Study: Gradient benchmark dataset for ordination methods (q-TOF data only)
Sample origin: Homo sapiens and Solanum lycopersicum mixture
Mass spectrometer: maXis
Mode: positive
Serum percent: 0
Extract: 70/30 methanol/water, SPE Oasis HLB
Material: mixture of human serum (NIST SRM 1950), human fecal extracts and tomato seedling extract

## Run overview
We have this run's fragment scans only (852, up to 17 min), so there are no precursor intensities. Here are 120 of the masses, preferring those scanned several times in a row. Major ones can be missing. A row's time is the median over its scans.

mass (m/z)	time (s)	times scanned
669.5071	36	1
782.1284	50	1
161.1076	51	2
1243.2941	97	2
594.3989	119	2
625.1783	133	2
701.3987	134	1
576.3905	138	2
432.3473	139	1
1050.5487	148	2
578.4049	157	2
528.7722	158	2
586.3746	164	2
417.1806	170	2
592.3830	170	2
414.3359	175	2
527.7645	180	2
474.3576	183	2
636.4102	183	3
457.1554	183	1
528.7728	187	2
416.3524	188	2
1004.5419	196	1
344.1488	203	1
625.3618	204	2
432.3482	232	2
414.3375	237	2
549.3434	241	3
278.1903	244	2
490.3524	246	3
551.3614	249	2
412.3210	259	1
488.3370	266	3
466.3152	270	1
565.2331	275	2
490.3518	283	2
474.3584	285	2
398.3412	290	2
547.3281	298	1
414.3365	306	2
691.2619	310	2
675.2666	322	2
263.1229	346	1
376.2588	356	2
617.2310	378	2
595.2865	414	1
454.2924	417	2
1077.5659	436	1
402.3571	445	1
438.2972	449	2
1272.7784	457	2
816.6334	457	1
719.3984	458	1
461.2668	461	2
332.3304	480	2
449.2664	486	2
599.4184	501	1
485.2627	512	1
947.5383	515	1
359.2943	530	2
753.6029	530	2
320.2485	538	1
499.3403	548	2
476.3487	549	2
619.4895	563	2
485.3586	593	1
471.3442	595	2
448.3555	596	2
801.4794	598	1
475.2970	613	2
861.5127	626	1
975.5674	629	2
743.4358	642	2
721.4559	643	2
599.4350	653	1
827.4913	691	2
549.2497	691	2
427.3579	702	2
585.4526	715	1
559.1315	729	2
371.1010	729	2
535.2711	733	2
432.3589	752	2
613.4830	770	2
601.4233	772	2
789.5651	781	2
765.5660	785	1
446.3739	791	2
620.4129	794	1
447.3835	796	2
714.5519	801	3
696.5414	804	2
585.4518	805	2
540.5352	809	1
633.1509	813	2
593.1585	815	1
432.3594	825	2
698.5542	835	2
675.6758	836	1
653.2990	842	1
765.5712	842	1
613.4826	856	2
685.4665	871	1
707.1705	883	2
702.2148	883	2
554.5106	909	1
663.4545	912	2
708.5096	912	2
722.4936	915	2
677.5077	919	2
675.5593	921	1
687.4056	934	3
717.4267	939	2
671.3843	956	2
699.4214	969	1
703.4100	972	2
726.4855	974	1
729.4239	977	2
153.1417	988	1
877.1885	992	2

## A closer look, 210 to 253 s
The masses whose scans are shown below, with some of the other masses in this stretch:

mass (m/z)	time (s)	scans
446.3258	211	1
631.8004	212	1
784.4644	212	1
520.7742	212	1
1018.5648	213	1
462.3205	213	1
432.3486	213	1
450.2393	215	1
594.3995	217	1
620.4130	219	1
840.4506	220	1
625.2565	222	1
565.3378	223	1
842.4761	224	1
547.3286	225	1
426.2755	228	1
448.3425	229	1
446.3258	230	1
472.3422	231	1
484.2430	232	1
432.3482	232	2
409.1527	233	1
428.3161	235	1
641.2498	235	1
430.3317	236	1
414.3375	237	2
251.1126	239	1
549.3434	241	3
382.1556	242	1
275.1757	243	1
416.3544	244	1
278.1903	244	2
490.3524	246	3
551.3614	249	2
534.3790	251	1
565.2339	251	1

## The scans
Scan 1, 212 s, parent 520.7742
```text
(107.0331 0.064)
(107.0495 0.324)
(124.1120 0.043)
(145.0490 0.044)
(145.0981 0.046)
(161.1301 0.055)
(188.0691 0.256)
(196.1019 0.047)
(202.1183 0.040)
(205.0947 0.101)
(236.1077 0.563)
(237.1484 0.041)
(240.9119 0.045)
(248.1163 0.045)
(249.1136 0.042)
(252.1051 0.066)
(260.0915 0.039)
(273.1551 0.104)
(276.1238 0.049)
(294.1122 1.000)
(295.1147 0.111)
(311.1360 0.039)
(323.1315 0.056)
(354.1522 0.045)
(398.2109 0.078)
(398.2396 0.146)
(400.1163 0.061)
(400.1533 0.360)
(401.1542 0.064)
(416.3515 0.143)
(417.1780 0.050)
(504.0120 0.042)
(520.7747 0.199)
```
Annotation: Low-mass fragments fit 107.0495 C7H7O+, 107.0331 C3H7O4+.

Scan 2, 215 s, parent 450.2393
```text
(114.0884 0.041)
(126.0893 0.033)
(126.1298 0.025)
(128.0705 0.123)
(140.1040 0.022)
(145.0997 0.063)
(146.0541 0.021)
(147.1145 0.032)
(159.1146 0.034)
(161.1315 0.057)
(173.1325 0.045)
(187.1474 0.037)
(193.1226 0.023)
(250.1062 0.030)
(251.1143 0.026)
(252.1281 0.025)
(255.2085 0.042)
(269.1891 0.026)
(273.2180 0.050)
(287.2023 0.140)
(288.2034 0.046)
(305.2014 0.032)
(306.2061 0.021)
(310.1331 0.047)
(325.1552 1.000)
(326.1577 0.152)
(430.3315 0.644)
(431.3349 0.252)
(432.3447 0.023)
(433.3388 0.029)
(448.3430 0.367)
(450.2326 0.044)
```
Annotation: Low-mass fragments fit 161.1315 C12H17+, 128.0705 C6H10NO2+.

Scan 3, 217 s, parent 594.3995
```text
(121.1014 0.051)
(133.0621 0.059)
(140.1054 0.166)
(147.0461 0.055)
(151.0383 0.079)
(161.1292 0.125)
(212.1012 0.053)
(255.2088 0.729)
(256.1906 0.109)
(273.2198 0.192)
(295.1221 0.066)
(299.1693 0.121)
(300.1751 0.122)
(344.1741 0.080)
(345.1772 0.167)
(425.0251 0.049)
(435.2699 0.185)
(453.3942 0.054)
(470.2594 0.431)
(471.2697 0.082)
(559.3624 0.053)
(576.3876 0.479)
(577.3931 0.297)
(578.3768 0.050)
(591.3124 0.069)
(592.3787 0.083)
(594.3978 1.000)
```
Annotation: Tentative composition C33H56NO8+.

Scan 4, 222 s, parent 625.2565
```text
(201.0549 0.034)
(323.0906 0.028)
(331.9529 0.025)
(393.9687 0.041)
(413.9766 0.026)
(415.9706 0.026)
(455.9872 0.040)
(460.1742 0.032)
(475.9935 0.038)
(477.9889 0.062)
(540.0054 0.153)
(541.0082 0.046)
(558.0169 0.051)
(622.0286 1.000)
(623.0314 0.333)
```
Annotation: Tentative composition C36H37N2O8+. Some main peaks are unassigned, so the spectrum may be mixed.

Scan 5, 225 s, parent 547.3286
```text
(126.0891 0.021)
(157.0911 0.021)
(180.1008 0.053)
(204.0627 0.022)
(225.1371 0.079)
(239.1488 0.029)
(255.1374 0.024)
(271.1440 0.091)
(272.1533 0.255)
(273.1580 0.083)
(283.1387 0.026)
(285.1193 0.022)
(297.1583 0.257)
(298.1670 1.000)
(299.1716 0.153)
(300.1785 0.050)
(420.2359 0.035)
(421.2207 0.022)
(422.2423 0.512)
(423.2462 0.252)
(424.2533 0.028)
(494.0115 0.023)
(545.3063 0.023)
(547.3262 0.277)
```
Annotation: Ion C32H43N4O4+, likely [M+H]+ of C32H42N4O4; structure open. This scan alone may not settle the call.
Peaks: 547.3262 C32H43N4O4+ (precursor); 422.2423 C25H32N3O3+; 298.1670 C18H22N2O2+•; 297.1583 C18H21N2O2+; 271.1440 C16H19N2O2+; 225.1371 C15H17N2+; 180.1008 C10H14NO2+

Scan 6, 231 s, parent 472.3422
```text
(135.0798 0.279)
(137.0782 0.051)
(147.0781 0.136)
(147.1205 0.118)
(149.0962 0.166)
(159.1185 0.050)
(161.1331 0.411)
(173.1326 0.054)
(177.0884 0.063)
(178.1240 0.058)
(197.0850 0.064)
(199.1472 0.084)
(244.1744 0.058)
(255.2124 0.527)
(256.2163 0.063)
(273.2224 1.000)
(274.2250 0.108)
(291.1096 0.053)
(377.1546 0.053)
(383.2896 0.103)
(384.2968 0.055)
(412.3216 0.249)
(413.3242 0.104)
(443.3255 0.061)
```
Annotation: Composition C29H46NO4+; not identified further. This scan alone may not settle the call.

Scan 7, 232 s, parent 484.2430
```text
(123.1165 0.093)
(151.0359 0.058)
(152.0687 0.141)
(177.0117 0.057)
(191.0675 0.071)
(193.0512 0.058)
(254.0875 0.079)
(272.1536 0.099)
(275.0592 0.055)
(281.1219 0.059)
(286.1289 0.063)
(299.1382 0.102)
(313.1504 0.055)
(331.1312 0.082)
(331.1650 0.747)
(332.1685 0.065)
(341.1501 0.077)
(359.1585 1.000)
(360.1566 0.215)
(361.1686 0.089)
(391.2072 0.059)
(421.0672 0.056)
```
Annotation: Ion C26H34N3O6+, likely [M+H]+ of C26H33N3O6; structure open.
Peaks: 360.1566 C20H24O6+•; 359.1585 C19H23N2O5+; 341.1501 C19H21N2O4+; 331.1650 C18H23N2O4+; 299.1382 C17H19N2O3+; 286.1289 C13H20NO6+; 123.1165 C9H15+

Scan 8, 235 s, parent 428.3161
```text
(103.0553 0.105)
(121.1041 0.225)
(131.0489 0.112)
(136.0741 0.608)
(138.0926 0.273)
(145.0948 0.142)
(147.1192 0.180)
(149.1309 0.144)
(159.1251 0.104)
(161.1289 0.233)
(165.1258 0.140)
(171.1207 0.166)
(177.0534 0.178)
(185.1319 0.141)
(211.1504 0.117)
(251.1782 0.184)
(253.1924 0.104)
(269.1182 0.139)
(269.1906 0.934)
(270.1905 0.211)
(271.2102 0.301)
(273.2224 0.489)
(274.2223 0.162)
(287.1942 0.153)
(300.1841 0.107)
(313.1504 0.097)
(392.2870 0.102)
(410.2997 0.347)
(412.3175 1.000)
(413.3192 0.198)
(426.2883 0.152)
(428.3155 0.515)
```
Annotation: Tentative composition C27H42NO3+.

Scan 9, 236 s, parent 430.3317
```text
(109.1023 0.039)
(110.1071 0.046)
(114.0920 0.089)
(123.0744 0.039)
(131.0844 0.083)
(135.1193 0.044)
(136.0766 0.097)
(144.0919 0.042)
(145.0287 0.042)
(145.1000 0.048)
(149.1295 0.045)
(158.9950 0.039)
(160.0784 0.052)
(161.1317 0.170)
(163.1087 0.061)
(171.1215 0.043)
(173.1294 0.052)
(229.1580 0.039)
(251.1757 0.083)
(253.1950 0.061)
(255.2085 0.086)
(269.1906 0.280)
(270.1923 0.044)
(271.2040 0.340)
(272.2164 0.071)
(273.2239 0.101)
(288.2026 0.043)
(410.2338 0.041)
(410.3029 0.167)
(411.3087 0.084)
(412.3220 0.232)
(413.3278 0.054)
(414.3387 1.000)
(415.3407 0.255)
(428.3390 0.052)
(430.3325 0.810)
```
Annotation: Composition C27H44NO3+; not identified further. This scan alone may not settle the call.

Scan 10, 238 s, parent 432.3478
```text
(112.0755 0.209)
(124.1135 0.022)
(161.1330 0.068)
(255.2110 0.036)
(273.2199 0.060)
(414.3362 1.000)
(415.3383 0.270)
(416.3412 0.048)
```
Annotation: [M+H]+ of C27H45NO3; a weak lead is CC1CNC2C(C)C3C(CC4C5CCC6CC(O)CCC6(C)C5CCC43C)OC2(O)C1 or something close to it.
Structure candidates for C27H45NO3 [M+H]+, most likely first: 24% CC1CNC2C(C)C3C(CC4C5CCC6CC(O)CCC6(C)C5CCC43C)OC2(O)C1; 6% CC1CNC2(CC1O)OC1CC3C4CCC5CC(O)CCC5(C)C4CCC3(C)C1C2C; 3% Peimine, CC1CCC2N(C1)CC1C3CC4C(CC(O)C5CC(O)CCC54C)C3CCC1C2(C)O; 67% none of these
Peaks: 414.3362 C27H44NO2+ loss of H2O; 273.2199 C19H29O+; 161.1330 C12H17+; 112.0755 C6H10NO+

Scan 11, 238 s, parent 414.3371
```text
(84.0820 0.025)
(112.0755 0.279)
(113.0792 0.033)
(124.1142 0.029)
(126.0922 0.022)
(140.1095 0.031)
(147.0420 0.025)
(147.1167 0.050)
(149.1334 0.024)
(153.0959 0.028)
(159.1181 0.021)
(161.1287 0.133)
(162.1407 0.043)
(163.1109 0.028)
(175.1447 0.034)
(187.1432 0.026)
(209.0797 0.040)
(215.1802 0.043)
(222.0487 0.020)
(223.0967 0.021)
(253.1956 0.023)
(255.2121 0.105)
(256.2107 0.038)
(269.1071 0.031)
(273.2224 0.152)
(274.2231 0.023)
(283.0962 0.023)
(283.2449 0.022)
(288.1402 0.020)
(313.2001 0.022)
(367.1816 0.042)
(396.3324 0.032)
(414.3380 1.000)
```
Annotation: Elutes with scan 10, and together they fit one molecule, C27H45NO3, as [M+H]+ there and [M+H-H2O]+ here. So this ion is probably C27H44NO2+.

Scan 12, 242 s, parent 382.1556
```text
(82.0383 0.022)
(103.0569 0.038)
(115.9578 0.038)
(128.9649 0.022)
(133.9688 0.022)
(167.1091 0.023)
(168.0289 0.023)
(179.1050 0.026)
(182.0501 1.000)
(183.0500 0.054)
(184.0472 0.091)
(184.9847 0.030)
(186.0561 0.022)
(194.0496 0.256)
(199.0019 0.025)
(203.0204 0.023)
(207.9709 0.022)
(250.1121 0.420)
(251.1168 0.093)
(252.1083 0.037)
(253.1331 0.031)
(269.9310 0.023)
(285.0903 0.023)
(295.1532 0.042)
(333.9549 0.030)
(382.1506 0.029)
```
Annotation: [M+H]+ of C16H23N5O4S, probably CSc1nc(NCC=C(C)C)c2ncn(C3OC(CO)C(O)C3O)c2n1. Class: Purine nucleosides.
Structure candidates for C16H23N5O4S [M+H]+, most likely first: 72% CSc1nc(NCC=C(C)C)c2ncn(C3OC(CO)C(O)C3O)c2n1; 28% none of these
Peaks: 382.1506 C16H24N5O4S+ (precursor); 250.1121 C11H16N5S+ (*n1cnc2c(NCC=C(C)C)nc(SC)nc21); 194.0496 C7H8N5S+; 183.0500 C6H7N4O3+

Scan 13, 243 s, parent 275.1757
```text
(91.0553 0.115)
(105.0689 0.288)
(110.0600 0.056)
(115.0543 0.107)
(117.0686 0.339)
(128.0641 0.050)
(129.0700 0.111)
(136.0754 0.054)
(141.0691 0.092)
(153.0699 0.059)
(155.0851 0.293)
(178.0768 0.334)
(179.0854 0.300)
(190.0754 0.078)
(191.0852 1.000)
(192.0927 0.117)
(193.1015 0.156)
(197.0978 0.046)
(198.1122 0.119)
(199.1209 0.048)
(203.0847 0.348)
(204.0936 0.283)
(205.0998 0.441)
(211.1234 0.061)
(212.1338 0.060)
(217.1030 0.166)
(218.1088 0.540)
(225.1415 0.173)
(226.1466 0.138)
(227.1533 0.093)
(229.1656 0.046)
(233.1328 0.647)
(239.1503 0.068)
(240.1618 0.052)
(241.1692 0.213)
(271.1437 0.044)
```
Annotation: Low-mass fragments fit 155.0851 C12H11+, 141.0691 C11H9+, 136.0754 C8H10NO+, 129.0700 C10H9+, 115.0543 C9H7+, 110.0600 C6H8NO+, 105.0689 C8H9+.

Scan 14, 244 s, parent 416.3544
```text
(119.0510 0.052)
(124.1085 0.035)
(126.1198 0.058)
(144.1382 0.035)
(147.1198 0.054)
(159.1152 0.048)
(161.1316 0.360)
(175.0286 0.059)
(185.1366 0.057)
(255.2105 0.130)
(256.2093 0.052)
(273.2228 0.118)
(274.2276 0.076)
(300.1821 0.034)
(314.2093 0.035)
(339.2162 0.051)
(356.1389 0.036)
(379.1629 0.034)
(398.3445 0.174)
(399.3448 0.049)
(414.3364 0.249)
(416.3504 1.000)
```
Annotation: Tentative composition C27H46NO2+. This scan alone may not settle the call.

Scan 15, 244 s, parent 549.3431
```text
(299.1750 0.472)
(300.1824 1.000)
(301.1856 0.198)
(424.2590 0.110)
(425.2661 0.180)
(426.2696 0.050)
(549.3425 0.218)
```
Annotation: Ion C32H45N4O4+, likely [M+H]+ of C32H44N4O4; structure open. This scan alone may not settle the call.
Peaks: 549.3425 C32H45N4O4+ (precursor); 424.2590 C25H34N3O3+; 300.1824 C18H24N2O2+•; 299.1750 C18H23N2O2+

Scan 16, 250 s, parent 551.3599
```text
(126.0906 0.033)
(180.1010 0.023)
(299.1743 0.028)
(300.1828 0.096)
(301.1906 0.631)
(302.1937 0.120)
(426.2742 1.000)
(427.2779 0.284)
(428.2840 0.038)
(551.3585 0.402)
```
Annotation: Tentative composition C32H47N4O4+.
Peaks: 551.3585 C32H47N4O4+ (precursor); 426.2742 C25H36N3O3+; 301.1906 C18H25N2O2+

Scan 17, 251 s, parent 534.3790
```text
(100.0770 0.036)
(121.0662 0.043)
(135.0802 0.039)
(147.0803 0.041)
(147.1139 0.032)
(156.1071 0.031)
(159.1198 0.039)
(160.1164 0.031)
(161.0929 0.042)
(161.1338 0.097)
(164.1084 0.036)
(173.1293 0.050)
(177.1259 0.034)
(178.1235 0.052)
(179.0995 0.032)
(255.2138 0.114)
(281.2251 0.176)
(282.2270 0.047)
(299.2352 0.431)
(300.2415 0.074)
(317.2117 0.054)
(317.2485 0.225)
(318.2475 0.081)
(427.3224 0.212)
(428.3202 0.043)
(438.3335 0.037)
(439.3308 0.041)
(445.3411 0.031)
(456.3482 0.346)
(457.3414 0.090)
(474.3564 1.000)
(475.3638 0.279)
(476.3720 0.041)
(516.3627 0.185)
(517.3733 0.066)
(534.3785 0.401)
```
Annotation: Ion C31H52NO6+, likely [M+H]+ of C31H51NO6; structure open.
Peaks: 534.3785 C31H52NO6+ (precursor); 476.3720 C29H50NO4+ loss of C2H2O2; 475.3638 C29H49NO4+•; 474.3564 C29H48NO4+ loss of C2H4O2; 456.3482 C29H46NO3+ loss of C2H6O3; 317.2485 C21H33O2+; 317.2117 C20H29O3+; 299.2352 C21H31O+; 281.2251 C21H29+; 147.0803 C10H11O+

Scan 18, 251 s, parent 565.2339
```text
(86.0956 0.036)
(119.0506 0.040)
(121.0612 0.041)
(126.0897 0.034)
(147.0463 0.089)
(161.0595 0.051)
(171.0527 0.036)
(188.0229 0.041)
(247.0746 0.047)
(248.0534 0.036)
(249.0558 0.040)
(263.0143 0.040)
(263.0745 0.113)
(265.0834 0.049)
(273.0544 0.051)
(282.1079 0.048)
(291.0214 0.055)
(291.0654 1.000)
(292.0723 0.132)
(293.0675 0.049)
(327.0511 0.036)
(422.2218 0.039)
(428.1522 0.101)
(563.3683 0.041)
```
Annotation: [M+H]+ of C34H32N2O6; a weak lead is O=C(C=Cc1ccc2c(c1)C(C(=O)NCCc1ccc(O)cc1)C(c1ccc(O)cc1)O2)NCCc1ccc(O)cc1 or something close to it.
Structure candidates for C34H32N2O6 [M+H]+, most likely first: 40% O=C(C=Cc1ccc2c(c1)C(C(=O)NCCc1ccc(O)cc1)C(c1ccc(O)cc1)O2)NCCc1ccc(O)cc1; 60% none of these
Peaks: 428.1522 C29H20N2O2+•; 292.0723 C18H12O4+•; 291.0654 C18H11O4+; 247.0746 C17H11O2+; 161.0595 C10H9O2+; 121.0612 C3H9N2O3+

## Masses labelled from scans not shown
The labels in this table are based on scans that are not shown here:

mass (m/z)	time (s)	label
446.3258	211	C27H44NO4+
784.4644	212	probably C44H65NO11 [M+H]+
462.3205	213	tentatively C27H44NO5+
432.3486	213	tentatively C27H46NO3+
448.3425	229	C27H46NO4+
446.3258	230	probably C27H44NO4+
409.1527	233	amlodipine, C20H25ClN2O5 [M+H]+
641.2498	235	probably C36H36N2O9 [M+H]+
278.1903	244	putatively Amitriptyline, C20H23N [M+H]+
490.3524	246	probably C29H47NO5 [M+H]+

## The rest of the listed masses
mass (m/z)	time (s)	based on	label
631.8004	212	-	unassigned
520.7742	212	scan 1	unassigned
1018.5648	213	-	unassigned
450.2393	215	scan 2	unassigned
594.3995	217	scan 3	tentatively C33H56NO8+
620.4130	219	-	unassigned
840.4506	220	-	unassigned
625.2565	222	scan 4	tentatively C36H37N2O8+ (the spectrum may be mixed)
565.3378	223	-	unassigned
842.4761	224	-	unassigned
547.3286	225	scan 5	probably C32H42N4O4 [M+H]+
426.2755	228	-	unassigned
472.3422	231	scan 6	probably C29H46NO4+
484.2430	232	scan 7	probably C26H33N3O6 [M+H]+
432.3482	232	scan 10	tentatively CC1CNC2C(C)C3C(CC4C5CCC6CC(O)CCC6(C)C5CCC43C)OC2(O)C1 or an isomer, C27H45NO3 [M+H]+
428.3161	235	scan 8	tentatively C27H42NO3+
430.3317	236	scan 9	probably C27H44NO3+
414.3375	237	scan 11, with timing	probably [M+H-H2O]+ of the molecule that gives 432.3482 (C27H45NO3)
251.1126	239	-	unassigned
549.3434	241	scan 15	probably C32H44N4O4 [M+H]+
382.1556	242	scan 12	likely CSc1nc(NCC=C(C)C)c2ncn(C3OC(CO)C(O)C3O)c2n1, C16H23N5O4S [M+H]+
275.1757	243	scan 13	unassigned
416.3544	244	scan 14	tentatively C27H46NO2+
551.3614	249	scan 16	tentatively C32H47N4O4+
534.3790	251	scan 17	probably C31H51NO6 [M+H]+
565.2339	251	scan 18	tentatively O=C(C=Cc1ccc2c(c1)C(C(=O)NCCc1ccc(O)cc1)C(c1ccc(O)cc1)O2)NCCc1ccc(O)cc1 or an isomer, C34H32N2O6 [M+H]+

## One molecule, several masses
- At 232 s, 2 masses probably come from one molecule, tentatively CC1CNC2C(C)C3C(CC4C5CCC6CC(O)CCC6(C)C5CCC43C)OC2(O)C1 or an isomer (C27H45NO3): 432.3482 [M+H]+ and 414.3375 [M+H-H2O]+.